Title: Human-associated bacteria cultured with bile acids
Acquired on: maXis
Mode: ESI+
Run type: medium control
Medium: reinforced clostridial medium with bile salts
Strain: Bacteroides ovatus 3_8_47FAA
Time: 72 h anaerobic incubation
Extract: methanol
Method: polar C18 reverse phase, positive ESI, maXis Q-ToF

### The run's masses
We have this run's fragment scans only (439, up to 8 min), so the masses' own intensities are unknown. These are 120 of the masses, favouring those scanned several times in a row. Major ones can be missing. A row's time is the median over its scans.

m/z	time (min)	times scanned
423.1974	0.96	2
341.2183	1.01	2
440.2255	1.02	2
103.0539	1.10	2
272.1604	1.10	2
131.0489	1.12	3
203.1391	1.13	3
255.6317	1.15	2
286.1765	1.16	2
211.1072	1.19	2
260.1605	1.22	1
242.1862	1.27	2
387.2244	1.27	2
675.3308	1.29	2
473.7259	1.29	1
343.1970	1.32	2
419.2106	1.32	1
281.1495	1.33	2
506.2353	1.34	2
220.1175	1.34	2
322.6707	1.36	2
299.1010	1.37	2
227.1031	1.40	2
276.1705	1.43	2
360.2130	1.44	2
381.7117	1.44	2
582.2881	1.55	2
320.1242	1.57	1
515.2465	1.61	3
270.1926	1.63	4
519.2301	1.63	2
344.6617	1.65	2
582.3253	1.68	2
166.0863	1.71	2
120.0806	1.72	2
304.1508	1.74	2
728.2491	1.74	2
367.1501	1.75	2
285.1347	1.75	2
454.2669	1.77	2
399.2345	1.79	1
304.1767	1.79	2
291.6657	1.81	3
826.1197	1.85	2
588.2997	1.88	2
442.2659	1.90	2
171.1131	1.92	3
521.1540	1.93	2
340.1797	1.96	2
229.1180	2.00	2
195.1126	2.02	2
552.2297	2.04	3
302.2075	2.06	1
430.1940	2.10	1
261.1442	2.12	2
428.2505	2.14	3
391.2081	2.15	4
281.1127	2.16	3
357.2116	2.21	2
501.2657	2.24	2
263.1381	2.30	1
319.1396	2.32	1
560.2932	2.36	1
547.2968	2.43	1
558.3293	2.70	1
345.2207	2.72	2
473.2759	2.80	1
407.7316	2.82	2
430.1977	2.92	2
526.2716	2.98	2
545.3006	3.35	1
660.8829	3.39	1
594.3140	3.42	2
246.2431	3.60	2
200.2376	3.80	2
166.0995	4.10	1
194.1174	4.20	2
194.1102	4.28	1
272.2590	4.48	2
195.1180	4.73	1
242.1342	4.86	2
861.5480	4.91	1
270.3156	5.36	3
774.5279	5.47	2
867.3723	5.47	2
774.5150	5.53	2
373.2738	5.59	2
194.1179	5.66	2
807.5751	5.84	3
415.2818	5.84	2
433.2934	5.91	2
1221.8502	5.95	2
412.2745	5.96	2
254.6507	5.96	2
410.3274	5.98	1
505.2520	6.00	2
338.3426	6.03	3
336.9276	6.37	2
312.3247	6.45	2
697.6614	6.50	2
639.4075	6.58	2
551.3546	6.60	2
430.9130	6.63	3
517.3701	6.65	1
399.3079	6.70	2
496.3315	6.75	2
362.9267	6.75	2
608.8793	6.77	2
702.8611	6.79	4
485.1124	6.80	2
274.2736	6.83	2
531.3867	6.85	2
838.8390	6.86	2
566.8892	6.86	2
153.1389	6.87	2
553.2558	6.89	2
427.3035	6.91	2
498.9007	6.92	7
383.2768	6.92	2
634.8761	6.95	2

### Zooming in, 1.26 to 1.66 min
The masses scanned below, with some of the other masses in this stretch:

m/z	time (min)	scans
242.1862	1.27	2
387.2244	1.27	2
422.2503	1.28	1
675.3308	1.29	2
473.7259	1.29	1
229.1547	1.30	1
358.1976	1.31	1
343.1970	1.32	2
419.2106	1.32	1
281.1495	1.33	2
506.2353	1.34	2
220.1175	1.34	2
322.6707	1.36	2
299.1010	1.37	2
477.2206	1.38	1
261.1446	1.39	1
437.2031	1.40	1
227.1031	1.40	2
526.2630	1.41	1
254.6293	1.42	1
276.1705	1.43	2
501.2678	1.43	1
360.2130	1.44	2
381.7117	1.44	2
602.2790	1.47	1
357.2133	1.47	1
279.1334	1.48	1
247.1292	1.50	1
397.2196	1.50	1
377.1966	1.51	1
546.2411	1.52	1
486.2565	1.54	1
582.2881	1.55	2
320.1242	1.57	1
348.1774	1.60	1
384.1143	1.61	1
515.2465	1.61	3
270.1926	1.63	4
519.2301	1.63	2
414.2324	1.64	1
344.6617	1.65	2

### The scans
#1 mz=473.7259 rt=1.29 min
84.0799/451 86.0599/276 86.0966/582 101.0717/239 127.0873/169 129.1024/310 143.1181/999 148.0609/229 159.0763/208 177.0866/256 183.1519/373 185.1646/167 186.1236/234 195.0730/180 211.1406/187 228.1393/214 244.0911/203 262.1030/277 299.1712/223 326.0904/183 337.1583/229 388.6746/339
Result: Fragments with one fitting formula: 159.0763 C6H11N2O3+, 143.1181 C7H15N2O+, 129.1024 C6H13N2O+, 127.0873 C6H11N2O+, 101.0717 C4H9N2O+, 86.0966 C5H12N+, 86.0599 C4H8NO+, 84.0799 C5H10N+. Commonly read as 86.0966 (leucine or isoleucine immonium), 84.0799 (lysine or pipecolate immonium), though other structures fit.

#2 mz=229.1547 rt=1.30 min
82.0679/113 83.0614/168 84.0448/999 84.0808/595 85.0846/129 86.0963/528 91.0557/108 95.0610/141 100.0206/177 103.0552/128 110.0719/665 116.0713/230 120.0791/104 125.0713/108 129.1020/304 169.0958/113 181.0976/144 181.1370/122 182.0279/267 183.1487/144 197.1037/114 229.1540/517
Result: Likely formula C11H20N2O3 ([M+H]+, ion C11H21N2O3+). Likely class: Carboxylic acids and derivatives.
Fragment ions:
- 229.1540 = precursor
- 197.1037 = C10H15NO3+•
- 183.1487 = C10H19N2O+ (loss of CH2O2)
- 181.0976 = C9H13N2O2+
- 129.1020 = C6H13N2O+
- 125.0713 = C6H9N2O+
- 116.0713 = C5H10NO2+
- 103.0552 = C8H7+
- 95.0610 = C5H7N2+
- 86.0963 = C5H12N+
- 84.0808 = C5H10N+
- 84.0448 = C4H6NO+

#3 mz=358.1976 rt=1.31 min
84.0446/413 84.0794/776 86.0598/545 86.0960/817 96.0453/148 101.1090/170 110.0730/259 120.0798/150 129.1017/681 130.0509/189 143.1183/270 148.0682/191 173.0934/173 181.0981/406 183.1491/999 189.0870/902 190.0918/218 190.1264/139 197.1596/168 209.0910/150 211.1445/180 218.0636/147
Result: Tentative composition C16H28N3O6+. This scan alone may not settle the call.
Fragment ions:
- 211.1445 = C11H19N2O2+
- 209.0910 = C10H13N2O3+
- 189.0870 = C7H13N2O4+
- 183.1491 = C10H19N2O+
- 181.0981 = C9H13N2O2+
- 143.1183 = C7H15N2O+
- 129.1017 = C6H13N2O+
- 120.0798 = C8H10N+
- 96.0453 = C5H6NO+
- 86.0960 = C5H12N+
- 86.0598 = C4H8NO+
- 84.0446 = C4H6NO+

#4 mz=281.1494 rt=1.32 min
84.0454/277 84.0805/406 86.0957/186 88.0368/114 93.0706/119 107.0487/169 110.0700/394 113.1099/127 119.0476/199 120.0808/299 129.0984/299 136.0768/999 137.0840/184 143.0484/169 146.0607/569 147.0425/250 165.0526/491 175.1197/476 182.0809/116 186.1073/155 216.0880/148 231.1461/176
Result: Ion formula C14H21N2O4+; adduct and structure open. This scan alone may not settle the call.

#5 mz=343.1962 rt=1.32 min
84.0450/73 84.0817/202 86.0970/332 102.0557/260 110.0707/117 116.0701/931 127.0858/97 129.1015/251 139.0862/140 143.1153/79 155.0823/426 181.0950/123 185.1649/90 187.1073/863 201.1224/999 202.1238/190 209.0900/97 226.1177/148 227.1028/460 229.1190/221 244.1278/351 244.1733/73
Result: Likely formula C15H26N4O5 ([M+H]+, ion C15H27N4O5+).
Fragment ions:
- 244.1278 = C10H18N3O4+ (loss of C5H9NO)
- 229.1190 = C10H17N2O4+
- 227.1028 = C10H15N2O4+
- 226.1177 = C10H16N3O3+
- 201.1224 = C9H17N2O3+
- 187.1073 = C8H15N2O3+
- 185.1649 = C10H21N2O+
- 155.0823 = C7H11N2O2+
- 139.0862 = C7H11N2O+
- 129.1015 = C6H13N2O+
- 127.0858 = C6H11N2O+
- 116.0701 = C5H10NO2+
- 110.0707 = C5H8N3+
- 102.0557 = C4H8NO2+
- 86.0970 = C5H12N+
- 84.0817 = C5H10N+
- 84.0450 = C4H6NO+

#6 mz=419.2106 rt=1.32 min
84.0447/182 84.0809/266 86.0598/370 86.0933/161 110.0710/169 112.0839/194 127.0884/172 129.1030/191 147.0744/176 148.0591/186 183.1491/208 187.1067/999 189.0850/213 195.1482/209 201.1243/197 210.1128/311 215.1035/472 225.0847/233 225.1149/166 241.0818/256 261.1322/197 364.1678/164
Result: Fragments with one fitting formula: 129.1030 C6H13N2O+, 110.0710 C5H8N3+, 86.0598 C4H8NO+, 84.0809 C5H10N+, 84.0447 C4H6NO+. Commonly read as 110.0710 (histidine immonium), 84.0809 (lysine or pipecolate immonium), 84.0447 (glutamate or glutamine fragment), though other structures fit.

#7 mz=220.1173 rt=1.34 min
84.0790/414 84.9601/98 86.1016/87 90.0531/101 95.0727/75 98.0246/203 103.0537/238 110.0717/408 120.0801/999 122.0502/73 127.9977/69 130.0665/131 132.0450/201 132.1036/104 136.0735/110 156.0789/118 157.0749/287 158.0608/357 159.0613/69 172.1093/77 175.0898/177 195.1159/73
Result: Ion formula C9H18NO5+; adduct and structure open. This scan alone may not settle the call.
Fragment ions:
- 132.0450 = C8H6NO+
- 120.0801 = C8H10N+
- 103.0537 = C8H7+
- 98.0246 = C4H4NO2+

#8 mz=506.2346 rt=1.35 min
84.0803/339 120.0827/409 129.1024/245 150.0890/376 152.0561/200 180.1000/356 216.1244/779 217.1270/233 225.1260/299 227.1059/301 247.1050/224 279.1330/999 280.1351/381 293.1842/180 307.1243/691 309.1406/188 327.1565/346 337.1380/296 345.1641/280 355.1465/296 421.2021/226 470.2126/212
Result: Tentative composition C21H36N3O11+.
Fragment ions:
- 470.2126 = C21H32N3O9+ (loss of 2 H2O)
- 345.1641 = C15H25N2O7+
- 327.1565 = C15H23N2O6+
- 293.1842 = C16H25N2O3+
- 279.1330 = C14H19N2O4+
- 227.1059 = C15H15O2+
- 216.1244 = C13H16N2O+•
- 152.0561 = C4H10NO5+
- 129.1024 = C6H13N2O+
- 84.0803 = C5H10N+
Structure candidates for C21H35N3O11 [M+H]+, most likely first:
- CC(C)C(NCC(=O)C(O)C(O)C(O)CO)C(=O)NC(CCC(=O)O)C(=O)N1CCCC1C(=O)O (in silico), p=0.13
- none of these, p=0.87

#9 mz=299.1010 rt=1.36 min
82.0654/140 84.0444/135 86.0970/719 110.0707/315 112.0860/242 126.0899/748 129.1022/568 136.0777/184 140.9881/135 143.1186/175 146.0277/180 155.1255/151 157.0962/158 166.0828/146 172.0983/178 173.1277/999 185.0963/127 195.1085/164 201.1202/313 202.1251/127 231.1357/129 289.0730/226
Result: Fragments with one fitting formula: 143.1186 C7H15N2O+, 112.0860 C5H10N3+, 110.0707 C5H8N3+, 86.0970 C5H12N+, 84.0444 C4H6NO+, 82.0654 C5H8N+. Commonly read as 110.0707 (histidine immonium), 86.0970 (leucine or isoleucine immonium), though other structures fit.

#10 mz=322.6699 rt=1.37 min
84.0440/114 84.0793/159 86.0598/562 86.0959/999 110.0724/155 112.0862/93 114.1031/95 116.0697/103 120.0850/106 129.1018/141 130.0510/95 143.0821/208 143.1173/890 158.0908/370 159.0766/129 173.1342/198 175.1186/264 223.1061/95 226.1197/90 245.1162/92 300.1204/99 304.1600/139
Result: Fragments with one fitting formula: 116.0697 C5H10NO2+, 112.0862 C5H10N3+, 86.0959 C5H12N+, 86.0598 C4H8NO+, 84.0440 C4H6NO+. Commonly read as 86.0959 (leucine or isoleucine immonium), though other structures fit.

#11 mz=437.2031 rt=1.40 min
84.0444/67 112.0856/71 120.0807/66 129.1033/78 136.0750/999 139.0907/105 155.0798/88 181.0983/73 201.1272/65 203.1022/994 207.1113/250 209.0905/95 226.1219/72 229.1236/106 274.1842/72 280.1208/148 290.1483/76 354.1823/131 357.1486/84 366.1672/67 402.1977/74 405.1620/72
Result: Likely formula C20H28N4O7 ([M+H]+, ion C20H29N4O7+).
Fragment ions:
- 290.1483 = C15H20N3O3+
- 280.1208 = C17H16N2O2+•
- 229.1236 = C15H17O2+
- 226.1219 = C15H16NO+
- 203.1022 = C8H15N2O4+
- 201.1272 = C14H17O+
- 136.0750 = C8H10NO+
- 120.0807 = C8H10N+
- 84.0444 = C4H6NO+
Structure candidates for C20H28N4O7 [M+H]+, most likely first:
- CC(N)C(=O)NC(Cc1ccc(O)cc1)C(=O)N1CCCC1C(=O)NC(CO)C(=O)O (in silico), p=0.06
- CC(NC(=O)C1CC(O)CN1C(=O)C(C)NC(=O)C(N)Cc1ccc(O)cc1)C(=O)O (in silico), p=0.04
- CC(N)C(=O)NC(Cc1ccc(O)cc1)C(=O)NC(CO)C(=O)N1CCCC1C(=O)O (in silico), p=0.03
- none of these, p=0.87

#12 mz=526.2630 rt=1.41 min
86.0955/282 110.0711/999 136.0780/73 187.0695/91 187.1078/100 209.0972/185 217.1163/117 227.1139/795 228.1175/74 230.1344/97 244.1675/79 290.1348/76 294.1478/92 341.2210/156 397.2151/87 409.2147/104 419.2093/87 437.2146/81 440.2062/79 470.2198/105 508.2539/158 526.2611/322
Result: [M+H]+ of C22H35N7O8; a weak lead is CC(C)CC(NC(=O)CNC(=O)C(N)CCC(=O)O)C(=O)NC(Cc1cnc[nH]1)C(=O)NC(C)C(=O)O or something close to it.
Fragment ions:
- 526.2611 = precursor
- 508.2539 = C22H34N7O7+ (loss of H2O)
- 440.2062 = C21H26N7O4+
- 437.2146 = C19H29N6O6+ (loss of C3H7NO2)
- 209.0972 = C15H13O+
- 187.1078 = C8H15N2O3+
- 110.0711 = C5H8N3+
- 86.0955 = C5H12N+
Structure candidates for C22H35N7O8 [M+H]+, most likely first:
- CC(C)CC(NC(=O)CNC(=O)C(N)CCC(=O)O)C(=O)NC(Cc1cnc[nH]1)C(=O)NC(C)C(=O)O, p=0.13
- none of these, p=0.87

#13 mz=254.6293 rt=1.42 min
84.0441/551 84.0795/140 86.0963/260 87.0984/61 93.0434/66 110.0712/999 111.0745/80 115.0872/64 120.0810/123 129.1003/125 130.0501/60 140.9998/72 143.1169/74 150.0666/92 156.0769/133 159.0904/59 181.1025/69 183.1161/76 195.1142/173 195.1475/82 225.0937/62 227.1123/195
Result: Not annotated.

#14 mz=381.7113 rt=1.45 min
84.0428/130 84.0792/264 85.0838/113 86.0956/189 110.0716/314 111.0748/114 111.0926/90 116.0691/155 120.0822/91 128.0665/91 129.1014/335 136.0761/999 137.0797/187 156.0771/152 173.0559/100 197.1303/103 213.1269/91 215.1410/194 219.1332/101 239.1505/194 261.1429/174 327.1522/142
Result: Fragments with one fitting formula: 136.0761 C8H10NO+, 111.0926 C6H11N2+, 86.0956 C5H12N+. Commonly read as 136.0761 (tyrosine immonium), 86.0956 (leucine or isoleucine immonium), though other structures fit.

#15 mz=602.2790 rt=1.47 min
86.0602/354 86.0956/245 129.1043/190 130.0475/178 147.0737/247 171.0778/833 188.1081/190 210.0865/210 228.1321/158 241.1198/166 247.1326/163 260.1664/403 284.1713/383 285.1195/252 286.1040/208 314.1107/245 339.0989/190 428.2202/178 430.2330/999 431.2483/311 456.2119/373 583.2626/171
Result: Likely formula C24H39N7O11 ([M+H]+, ion C24H40N7O11+). Likely class: Carboxylic acids and derivatives. This scan alone may not settle the call.
Fragment ions:
- 583.2626 = C24H37N7O10+•
- 247.1326 = C15H19O3+
- 241.1198 = C12H13N6+
- 228.1321 = C8H16N6O2+•
- 210.0865 = C9H12N3O3+
- 188.1081 = C12H14NO+
- 86.0956 = C5H12N+
- 86.0602 = C4H8NO+

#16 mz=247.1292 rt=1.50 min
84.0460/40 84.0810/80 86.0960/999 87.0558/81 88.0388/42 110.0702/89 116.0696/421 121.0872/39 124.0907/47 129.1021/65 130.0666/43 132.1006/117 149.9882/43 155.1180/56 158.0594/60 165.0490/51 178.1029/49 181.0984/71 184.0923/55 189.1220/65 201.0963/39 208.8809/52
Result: Likely formula C10H18N2O5 ([M+H]+, ion C10H19N2O5+). Likely class: Carboxylic acids and derivatives.
Fragment ions:
- 158.0594 = C10H8NO+
- 155.1180 = C8H15N2O+ (loss of C2H4O4)
- 129.1021 = C6H13N2O+
- 116.0696 = C5H10NO2+
- 88.0388 = C3H6NO2+
- 87.0558 = C3H7N2O+
- 86.0960 = C5H12N+
- 84.0810 = C5H10N+
Structure candidates for C10H18N2O5 [M+H]+, most likely first:
- Leu-Asp, CC(C)CC(N)C(=O)NC(CC(=O)O)C(=O)O, p=0.09
- Ile-Asp, CCC(C)C(N)C(=O)NC(CC(=O)O)C(=O)O, p=0.09
- beta-Aspartylleucine, CC(C)CC(NC(=O)CC(N)C(=O)O)C(=O)O, p=0.06
- aspartylleucine, CC(C)CC(NC(=O)C(N)CC(=O)O)C(=O)O, p=0.05
- none of these, p=0.71

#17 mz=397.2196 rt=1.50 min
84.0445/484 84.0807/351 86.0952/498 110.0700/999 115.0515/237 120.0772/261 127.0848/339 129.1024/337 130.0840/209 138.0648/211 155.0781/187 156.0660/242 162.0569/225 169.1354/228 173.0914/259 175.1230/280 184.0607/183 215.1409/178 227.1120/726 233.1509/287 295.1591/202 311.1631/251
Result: Tentative composition C17H29N6O5+. This scan alone may not settle the call.
Fragment ions:
- 311.1631 = C16H19N6O+
- 215.1409 = C13H17N3+•
- 175.1230 = C11H15N2+
- 173.0914 = C7H13N2O3+
- 156.0660 = C7H10NO3+
- 129.1024 = C6H13N2O+
- 120.0772 = C3H10N3O2+
- 84.0807 = C5H10N+
- 84.0445 = C4H6NO+

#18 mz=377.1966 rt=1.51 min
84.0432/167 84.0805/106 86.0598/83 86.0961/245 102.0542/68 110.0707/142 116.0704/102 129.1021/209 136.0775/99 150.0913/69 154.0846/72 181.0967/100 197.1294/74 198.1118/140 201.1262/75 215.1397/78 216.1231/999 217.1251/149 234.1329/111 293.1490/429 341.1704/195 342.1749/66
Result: Fragments with one fitting formula: 116.0704 C5H10NO2+, 110.0707 C5H8N3+, 102.0542 C4H8NO2+, 86.0961 C5H12N+, 86.0598 C4H8NO+, 84.0805 C5H10N+. Commonly read as 86.0961 (leucine or isoleucine immonium), though other structures fit.

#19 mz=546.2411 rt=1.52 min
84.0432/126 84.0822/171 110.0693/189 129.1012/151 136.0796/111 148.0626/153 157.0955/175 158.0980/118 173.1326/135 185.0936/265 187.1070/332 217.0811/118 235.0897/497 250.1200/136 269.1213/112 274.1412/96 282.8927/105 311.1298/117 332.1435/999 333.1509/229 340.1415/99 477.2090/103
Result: Tentative composition C22H36N5O11+.
Fragment ions:
- 477.2090 = C20H33N2O11+ (loss of C2H3N3)
- 333.1509 = C10H25N2O10+
- 332.1435 = C13H22N3O7+
- 217.0811 = C8H13N2O5+
- 187.1070 = C8H15N2O3+
- 185.0936 = C11H11N3+•
- 173.1326 = C13H17+
- 148.0626 = C6H6N5+

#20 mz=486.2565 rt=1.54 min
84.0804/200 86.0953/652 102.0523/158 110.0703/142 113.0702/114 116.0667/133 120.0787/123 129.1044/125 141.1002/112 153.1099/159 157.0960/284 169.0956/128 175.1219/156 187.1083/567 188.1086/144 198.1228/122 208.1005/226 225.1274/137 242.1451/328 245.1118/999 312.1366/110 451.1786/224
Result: Tentative composition C21H36N5O8+.
Fragment ions:
- 242.1451 = C6H20N5O5+
- 225.1274 = C16H17O+
- 208.1005 = C14H12N2+•
- 198.1228 = C9H16N3O2+
- 187.1083 = C8H15N2O3+
- 175.1219 = C11H15N2+
- 169.0956 = C6H11N5O+•
- 113.0702 = C5H9N2O+
- 110.0703 = C5H8N3+
- 84.0804 = C5H10N+

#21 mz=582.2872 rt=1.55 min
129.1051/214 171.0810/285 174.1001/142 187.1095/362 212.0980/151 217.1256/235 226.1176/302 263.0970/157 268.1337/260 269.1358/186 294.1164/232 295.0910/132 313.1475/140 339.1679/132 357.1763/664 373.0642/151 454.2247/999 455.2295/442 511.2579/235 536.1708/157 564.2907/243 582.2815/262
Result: Tentative composition C25H40N7O9+. This scan alone may not settle the call.
Fragment ions:
- 582.2815 = precursor
- 454.2247 = C15H32N7O9+
- 357.1763 = C15H25N4O6+
- 294.1164 = C7H16N7O6+
- 268.1337 = C17H18NO2+
- 226.1176 = C10H16N3O3+
- 187.1095 = C11H13N3+•
- 171.0810 = C12H11O+
Structure candidates for C25H39N7O9 [M+H]+, most likely first:
- CC(N)C(=O)NCC(=O)N1CCCC1C(=O)N1CC(O)CC1C(=O)NCC(=O)N1CCCC1C(=O)NC(C)C(=O)O (in silico), p=0.10
- none of these, p=0.90

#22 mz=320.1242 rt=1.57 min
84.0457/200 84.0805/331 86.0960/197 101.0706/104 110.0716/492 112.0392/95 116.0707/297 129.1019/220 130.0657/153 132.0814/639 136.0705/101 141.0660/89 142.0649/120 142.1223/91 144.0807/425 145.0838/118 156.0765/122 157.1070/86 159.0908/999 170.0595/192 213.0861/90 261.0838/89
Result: [M+H]+ of C15H17N3O5; probably Tryptophyl-Aspartate, NC(Cc1c[nH]c2ccccc12)C(=O)NC(CC(=O)O)C(=O)O or a near isomer. Likely class: Carboxylic acids and derivatives.
Fragment ions:
- 213.0861 = C9H13N2O4+
- 170.0595 = C11H8NO+
- 159.0908 = C10H11N2+
- 156.0765 = C6H10N3O2+
- 144.0807 = C10H10N+
- 142.0649 = C10H8N+
- 141.0660 = C6H9N2O2+
- 132.0814 = C9H10N+
- 130.0657 = C9H8N+
- 129.1019 = C6H13N2O+
- 116.0707 = C5H10NO2+
- 112.0392 = C5H6NO2+
- 110.0716 = C5H8N3+
- 101.0706 = C4H9N2O+
- 86.0960 = C5H12N+
- 84.0805 = C5H10N+

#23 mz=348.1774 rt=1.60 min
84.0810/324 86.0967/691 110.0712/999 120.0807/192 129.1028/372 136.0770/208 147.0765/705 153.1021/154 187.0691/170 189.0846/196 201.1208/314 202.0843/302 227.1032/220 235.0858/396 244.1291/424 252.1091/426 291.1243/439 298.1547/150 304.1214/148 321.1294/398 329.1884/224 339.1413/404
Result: Fragments with one fitting formula: 147.0765 C5H11N2O3+, 129.1028 C6H13N2O+, 120.0807 C8H10N+, 86.0967 C5H12N+, 84.0810 C5H10N+. Commonly read as 120.0807 (phenylalanine immonium), 86.0967 (leucine or isoleucine immonium), 84.0810 (lysine or pipecolate immonium), though other structures fit.

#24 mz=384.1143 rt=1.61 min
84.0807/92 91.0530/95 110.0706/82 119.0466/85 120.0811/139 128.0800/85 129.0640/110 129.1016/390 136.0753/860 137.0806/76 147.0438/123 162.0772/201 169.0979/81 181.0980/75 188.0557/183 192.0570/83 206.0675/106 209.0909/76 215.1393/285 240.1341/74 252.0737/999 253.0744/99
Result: [M+H]+ of C14H17N5O8, probably S-N6-succinyladenosine, O=C(O)CC(Nc1ncnc2c1ncn2C1OC(CO)C(O)C1O)C(=O)O.
Fragment ions:
- 252.0737 = C9H10N5O4+ (piece *n1cnc2c(NC(CC(=O)O)C(=O)O)ncnc21)
- 240.1341 = C11H18N3O3+
- 206.0675 = C8H8N5O2+
- 181.0980 = C9H13N2O2+
- 169.0979 = C8H13N2O2+
- 162.0772 = C7H8N5+
- 147.0438 = C9H7O2+
- 136.0753 = C8H10NO+
- 129.1016 = C6H13N2O+
- 120.0811 = C8H10N+
- 110.0706 = C5H8N3+
- 84.0807 = C5H10N+
Structure candidates for C14H17N5O8 [M+H]+, most likely first:
- S-N6-succinyladenosine, O=C(O)CC(Nc1ncnc2c1ncn2C1OC(CO)C(O)C1O)C(=O)O, p=0.78
- none of these, p=0.22

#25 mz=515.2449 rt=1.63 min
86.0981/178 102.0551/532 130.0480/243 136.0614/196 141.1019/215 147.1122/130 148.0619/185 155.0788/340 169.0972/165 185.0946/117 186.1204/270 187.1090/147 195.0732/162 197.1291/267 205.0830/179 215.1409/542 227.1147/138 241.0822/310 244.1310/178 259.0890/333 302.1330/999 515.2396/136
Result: Tentative composition C21H35N6O9+.
Fragment ions:
- 259.0890 = C5H15N4O8+
- 227.1147 = C9H15N4O3+
- 215.1409 = C13H17N3+•
- 197.1291 = C10H17N2O2+
- 195.0732 = C4H11N4O5+
- 185.0946 = C11H11N3+•
- 169.0972 = C8H13N2O2+
- 148.0619 = C6H6N5+
- 147.1122 = C6H15N2O2+
- 141.1019 = C7H13N2O+
- 102.0551 = C4H8NO2+

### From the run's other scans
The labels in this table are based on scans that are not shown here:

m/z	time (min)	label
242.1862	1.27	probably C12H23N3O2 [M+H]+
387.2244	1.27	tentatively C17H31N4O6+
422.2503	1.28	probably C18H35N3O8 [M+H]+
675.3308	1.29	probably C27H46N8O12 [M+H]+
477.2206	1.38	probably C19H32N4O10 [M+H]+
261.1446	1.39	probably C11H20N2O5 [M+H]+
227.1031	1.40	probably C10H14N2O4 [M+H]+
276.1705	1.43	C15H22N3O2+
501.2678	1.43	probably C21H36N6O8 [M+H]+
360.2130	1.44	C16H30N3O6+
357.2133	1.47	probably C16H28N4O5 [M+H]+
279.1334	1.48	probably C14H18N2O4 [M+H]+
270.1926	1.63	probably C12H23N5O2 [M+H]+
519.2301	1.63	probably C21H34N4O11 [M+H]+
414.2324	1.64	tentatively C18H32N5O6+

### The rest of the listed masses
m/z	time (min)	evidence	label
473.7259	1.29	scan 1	unlabelled
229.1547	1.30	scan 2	probably C11H20N2O3 [M+H]+
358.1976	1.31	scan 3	tentatively C16H28N3O6+
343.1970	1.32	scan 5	probably C15H26N4O5 [M+H]+
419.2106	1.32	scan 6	unlabelled
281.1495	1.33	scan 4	probably C14H21N2O4+
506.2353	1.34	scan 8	tentatively C21H36N3O11+
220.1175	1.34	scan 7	probably C9H18NO5+
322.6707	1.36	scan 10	unlabelled
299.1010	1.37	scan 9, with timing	probably [M+K]+ of the molecule that gives 261.1446 (C11H20N2O5)
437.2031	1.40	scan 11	probably C20H28N4O7 [M+H]+
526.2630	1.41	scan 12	tentatively CC(C)CC(NC(=O)CNC(=O)C(N)CCC(=O)O)C(=O)NC(Cc1cnc[nH]1)C(=O)NC(C)C(=O)O or an isomer, C22H35N7O8 [M+H]+
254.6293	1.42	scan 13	unlabelled
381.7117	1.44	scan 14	unlabelled
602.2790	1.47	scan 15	probably C24H39N7O11 [M+H]+
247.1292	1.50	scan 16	probably C10H18N2O5 [M+H]+
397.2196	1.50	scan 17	tentatively C17H29N6O5+
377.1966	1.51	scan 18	unlabelled
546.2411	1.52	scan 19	tentatively C22H36N5O11+
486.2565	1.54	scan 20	tentatively C21H36N5O8+
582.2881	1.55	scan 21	tentatively C25H40N7O9+
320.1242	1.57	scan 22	likely Tryptophyl-Aspartate or an isomer, C15H17N3O5 [M+H]+
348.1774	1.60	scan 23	unlabelled
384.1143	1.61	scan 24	likely S-N6-succinyladenosine, C14H17N5O8 [M+H]+
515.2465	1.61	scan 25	tentatively C21H35N6O9+
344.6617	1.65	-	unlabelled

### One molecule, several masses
- At 1.39 min, 2 masses probably come from one molecule, C11H20N2O5: 261.1446 [M+H]+ and 299.1010 [M+K]+.